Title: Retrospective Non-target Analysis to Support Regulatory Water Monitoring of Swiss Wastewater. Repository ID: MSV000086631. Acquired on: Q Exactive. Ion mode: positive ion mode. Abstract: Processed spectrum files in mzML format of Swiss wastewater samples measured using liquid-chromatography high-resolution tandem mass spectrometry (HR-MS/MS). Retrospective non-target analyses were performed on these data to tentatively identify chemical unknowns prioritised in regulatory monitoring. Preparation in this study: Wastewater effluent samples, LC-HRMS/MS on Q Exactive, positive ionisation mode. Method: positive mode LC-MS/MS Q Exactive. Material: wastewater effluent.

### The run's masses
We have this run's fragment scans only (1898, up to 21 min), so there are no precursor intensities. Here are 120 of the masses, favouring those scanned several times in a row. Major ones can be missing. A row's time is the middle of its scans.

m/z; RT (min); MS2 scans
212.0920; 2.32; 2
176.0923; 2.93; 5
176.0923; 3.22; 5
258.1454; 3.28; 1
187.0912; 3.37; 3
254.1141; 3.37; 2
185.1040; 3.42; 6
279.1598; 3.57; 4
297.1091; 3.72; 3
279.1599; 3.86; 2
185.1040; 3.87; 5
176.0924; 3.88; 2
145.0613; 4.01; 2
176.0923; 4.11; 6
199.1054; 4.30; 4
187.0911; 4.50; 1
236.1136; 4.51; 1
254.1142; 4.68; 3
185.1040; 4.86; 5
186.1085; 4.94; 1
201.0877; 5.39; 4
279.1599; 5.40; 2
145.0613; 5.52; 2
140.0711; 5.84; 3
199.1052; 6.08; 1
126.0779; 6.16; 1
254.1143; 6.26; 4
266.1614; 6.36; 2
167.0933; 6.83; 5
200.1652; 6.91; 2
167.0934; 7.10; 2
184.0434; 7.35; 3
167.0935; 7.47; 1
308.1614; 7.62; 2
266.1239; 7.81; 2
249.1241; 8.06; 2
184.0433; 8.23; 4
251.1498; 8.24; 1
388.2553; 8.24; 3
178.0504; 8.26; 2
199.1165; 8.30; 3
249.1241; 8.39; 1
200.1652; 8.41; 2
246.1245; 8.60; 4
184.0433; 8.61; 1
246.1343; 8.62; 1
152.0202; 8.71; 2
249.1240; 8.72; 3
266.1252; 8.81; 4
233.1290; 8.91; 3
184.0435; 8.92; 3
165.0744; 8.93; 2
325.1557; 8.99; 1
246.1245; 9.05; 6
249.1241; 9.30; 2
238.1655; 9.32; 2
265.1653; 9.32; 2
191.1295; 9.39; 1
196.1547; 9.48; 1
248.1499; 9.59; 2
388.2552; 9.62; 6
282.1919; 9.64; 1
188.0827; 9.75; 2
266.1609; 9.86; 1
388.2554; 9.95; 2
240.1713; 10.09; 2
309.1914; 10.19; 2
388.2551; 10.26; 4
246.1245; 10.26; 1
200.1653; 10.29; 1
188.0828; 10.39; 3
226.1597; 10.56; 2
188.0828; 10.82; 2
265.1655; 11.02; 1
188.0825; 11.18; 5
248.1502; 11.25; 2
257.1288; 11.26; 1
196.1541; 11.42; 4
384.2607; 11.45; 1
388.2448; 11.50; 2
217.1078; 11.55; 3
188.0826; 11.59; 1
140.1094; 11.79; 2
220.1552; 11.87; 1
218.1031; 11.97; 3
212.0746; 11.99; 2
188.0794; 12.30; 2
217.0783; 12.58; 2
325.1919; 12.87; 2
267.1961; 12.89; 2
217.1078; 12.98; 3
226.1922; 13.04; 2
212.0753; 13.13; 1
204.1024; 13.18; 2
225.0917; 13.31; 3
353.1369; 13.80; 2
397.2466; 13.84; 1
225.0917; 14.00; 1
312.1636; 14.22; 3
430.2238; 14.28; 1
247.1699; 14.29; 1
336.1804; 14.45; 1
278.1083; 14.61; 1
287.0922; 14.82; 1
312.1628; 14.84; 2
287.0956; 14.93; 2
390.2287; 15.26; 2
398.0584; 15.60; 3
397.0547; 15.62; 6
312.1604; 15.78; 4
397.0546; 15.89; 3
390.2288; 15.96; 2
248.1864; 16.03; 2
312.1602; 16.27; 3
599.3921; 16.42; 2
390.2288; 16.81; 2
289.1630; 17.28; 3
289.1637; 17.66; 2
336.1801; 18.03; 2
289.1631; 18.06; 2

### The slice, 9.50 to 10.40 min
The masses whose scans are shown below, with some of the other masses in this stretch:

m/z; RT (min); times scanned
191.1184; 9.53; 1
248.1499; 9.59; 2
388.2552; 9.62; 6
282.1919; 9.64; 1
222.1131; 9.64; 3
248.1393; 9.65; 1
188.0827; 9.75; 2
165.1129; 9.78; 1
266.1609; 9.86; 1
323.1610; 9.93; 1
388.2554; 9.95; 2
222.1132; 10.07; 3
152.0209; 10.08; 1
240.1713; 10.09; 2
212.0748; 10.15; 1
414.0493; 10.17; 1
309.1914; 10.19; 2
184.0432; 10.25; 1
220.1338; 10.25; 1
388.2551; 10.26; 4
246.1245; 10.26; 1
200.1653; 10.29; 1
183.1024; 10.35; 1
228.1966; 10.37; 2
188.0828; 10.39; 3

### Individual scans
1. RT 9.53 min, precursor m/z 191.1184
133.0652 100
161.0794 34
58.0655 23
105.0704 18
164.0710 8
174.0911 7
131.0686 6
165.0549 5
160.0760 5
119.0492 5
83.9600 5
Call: Peaks explained: 174.0911 C11H12NO+, 160.0760 C10H10NO+, 133.0652 C9H9O+, 119.0492 C8H7O+, 105.0704 C8H9+, 58.0655 C3H8N+. C11H15N2O+; most likely C11H14N2O as [M+H]+. No structure assigned.

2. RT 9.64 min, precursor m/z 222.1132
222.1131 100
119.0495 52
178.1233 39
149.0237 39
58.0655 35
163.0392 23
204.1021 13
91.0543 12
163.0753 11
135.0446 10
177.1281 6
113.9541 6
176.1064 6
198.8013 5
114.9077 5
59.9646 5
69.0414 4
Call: Assigned ions: 178.1233 C11H16NO+, 119.0495 C8H7O+. Composition C12H16NO3+; not identified further.
Possible structures for C12H16NO3 [M]+ (probability):
- C[N+](C)(C)CC(=O)c1ccc(C(=O)O)cc1 (in silico) (0.09)
- C[N+](C)(C)C(C(=O)O)C(=O)c1ccccc1 (in silico) (0.07)
- something else (0.84)

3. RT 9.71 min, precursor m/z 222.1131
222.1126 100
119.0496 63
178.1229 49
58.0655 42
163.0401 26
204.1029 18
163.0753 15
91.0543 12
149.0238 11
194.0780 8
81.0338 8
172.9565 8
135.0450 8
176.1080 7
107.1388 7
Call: Assigned product ions: 204.1029 C12H14NO2+, 178.1229 C11H16NO+, 163.0753 C10H11O2+, 163.0401 C9H7O3+, 119.0496 C8H7O+, 58.0655 C3H8N+. Composition C12H16NO3+; not identified further.
Possible structures for C12H16NO3 [M]+ (probability):
- C[N+](C)(C)CC(=O)c1ccc(C(=O)O)cc1 (in silico) (0.09)
- C[N+](C)(C)C(C(=O)O)C(=O)c1ccccc1 (in silico) (0.07)
- something else (0.84)

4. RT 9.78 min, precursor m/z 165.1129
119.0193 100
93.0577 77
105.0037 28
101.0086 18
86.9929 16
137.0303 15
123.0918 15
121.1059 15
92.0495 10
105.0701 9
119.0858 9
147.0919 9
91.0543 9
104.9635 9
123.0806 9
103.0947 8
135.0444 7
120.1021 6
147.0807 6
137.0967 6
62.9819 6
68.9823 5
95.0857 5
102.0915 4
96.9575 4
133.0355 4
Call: Tentative composition C7H17O4+. This spectrum alone may not be enough to confirm it. Some main peaks are unassigned, so the spectrum may be mixed.

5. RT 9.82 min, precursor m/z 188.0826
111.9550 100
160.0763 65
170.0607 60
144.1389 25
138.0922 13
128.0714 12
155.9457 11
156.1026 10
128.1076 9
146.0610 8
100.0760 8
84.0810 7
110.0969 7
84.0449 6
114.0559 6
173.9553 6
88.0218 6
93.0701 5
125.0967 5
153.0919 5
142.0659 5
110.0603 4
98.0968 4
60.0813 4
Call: Low-mass fragments fit 138.0922 C8H12NO+, 128.1076 C7H14NO+, 110.0969 C7H12N+, 100.0760 C5H10NO+, 84.0810 C5H10N+. No confident formula. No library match.

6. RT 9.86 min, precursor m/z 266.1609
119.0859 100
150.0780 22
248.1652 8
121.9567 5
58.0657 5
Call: Low-mass fragments fit 150.0780 C6H8N5+. Candidate ion formulas, none certain: C11H24NO6+ 0.20. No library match.

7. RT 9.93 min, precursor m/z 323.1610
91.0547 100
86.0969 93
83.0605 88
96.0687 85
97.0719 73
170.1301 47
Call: Tentative composition C16H23N2O5+. This spectrum alone may not be enough to confirm it.

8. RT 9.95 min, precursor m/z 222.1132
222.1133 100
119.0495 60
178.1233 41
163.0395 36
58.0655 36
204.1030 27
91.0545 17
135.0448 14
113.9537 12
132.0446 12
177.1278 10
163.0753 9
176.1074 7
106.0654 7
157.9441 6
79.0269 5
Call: Peaks explained: 178.1233 C11H16NO+, 163.0395 C9H7O3+, 119.0495 C8H7O+. Composition C12H16NO3+; not identified further.

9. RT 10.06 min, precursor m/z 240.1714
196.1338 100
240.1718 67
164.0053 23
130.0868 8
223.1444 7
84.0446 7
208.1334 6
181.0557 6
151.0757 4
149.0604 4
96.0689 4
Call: Peaks explained: 223.1444 C12H19N2O2+, 196.1338 C11H18NO2+, 151.0757 C9H11O2+, 130.0868 C6H12NO2+, 84.0446 C4H6NO+. Composition C12H22N3O2+; not identified further.

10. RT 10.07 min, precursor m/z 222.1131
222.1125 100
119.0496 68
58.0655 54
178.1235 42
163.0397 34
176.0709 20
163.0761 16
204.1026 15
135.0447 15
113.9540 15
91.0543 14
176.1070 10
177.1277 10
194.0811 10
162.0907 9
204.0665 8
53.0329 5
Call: Assigned product ions: 178.1235 C11H16NO+, 163.0397 C9H7O3+, 119.0496 C8H7O+, 58.0655 C3H8N+. Composition C12H16NO3+; not identified further.

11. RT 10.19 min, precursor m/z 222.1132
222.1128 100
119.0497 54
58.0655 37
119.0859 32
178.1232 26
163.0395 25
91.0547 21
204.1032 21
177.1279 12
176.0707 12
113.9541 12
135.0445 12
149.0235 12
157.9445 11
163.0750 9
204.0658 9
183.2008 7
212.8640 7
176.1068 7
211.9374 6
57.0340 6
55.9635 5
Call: Assigned ions: 178.1232 C11H16NO+, 119.0859 C9H11+, 119.0497 C8H7O+, 58.0655 C3H8N+. Composition C12H16NO3+; not identified further.

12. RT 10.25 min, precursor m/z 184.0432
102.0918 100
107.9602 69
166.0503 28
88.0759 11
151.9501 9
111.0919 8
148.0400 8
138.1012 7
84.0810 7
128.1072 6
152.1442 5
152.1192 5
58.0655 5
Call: No confident formula. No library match.

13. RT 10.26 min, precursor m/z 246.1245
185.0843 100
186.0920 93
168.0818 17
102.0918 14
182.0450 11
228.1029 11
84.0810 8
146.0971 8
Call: Fragment formulas: 186.0920 C12H12NO+, 168.0818 C12H10N+, 146.0971 C10H12N+, 102.0918 C5H12NO+, 84.0810 C5H10N+. C13H16N3O2+ fits the precursor's mass; [M+H]+ of C13H15N3O2. Structure not assigned.

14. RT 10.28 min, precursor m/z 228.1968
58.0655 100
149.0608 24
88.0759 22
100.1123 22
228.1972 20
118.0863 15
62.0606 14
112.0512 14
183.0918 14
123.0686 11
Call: Assigned ions: 118.0863 C5H12NO2+, 100.1123 C6H14N+, 88.0759 C4H10NO+, 62.0606 C2H8NO+, 58.0655 C3H8N+. Composition C13H26NO2+; not identified further.

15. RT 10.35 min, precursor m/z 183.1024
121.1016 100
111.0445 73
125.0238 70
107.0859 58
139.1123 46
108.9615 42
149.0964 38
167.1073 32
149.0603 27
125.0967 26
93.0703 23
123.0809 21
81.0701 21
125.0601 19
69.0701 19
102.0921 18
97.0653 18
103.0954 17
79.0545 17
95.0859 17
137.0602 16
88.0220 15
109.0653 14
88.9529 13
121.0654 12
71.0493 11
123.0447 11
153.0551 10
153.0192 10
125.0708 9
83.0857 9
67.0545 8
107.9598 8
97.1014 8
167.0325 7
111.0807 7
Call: Neutral losses: CO2 to 139.1123, C2H6O to 137.0602, C2H4O2 to 123.0809. Fragments: 125.0238 C6H5O3+, 121.1016 C9H13+, 111.0445 C6H7O2+. C10H15O3+; most likely C10H14O3 as [M+H]+. No structure assigned.

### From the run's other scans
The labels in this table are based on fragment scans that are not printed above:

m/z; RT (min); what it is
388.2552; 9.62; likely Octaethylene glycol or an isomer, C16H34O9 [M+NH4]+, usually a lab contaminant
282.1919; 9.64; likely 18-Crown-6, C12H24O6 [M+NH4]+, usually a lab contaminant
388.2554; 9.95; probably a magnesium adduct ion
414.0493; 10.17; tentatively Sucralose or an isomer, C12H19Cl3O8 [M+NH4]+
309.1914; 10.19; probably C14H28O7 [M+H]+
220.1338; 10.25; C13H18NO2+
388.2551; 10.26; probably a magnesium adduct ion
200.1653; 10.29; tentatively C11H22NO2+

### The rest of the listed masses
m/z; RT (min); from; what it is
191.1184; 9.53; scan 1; probably C11H14N2O [M+H]+
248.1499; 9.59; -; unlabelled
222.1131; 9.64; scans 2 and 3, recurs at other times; C12H16NO3+ (perhaps background, or a peak's tail)
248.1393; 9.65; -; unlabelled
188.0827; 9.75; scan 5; unlabelled
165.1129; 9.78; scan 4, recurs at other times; tentatively C7H17O4+ (the spectrum may be mixed) (perhaps background, or a peak's tail)
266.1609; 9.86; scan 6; unlabelled
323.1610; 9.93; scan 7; tentatively C16H23N2O5+
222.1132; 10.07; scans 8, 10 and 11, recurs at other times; C12H16NO3+ (perhaps background, or a peak's tail)
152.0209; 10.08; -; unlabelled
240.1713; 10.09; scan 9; C12H22N3O2+
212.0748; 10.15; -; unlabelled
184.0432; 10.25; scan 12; unlabelled
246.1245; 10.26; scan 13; probably C13H15N3O2 [M+H]+
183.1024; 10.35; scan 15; probably C10H14O3 [M+H]+
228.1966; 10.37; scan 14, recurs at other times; C13H26NO2+ (perhaps background, or a peak's tail)
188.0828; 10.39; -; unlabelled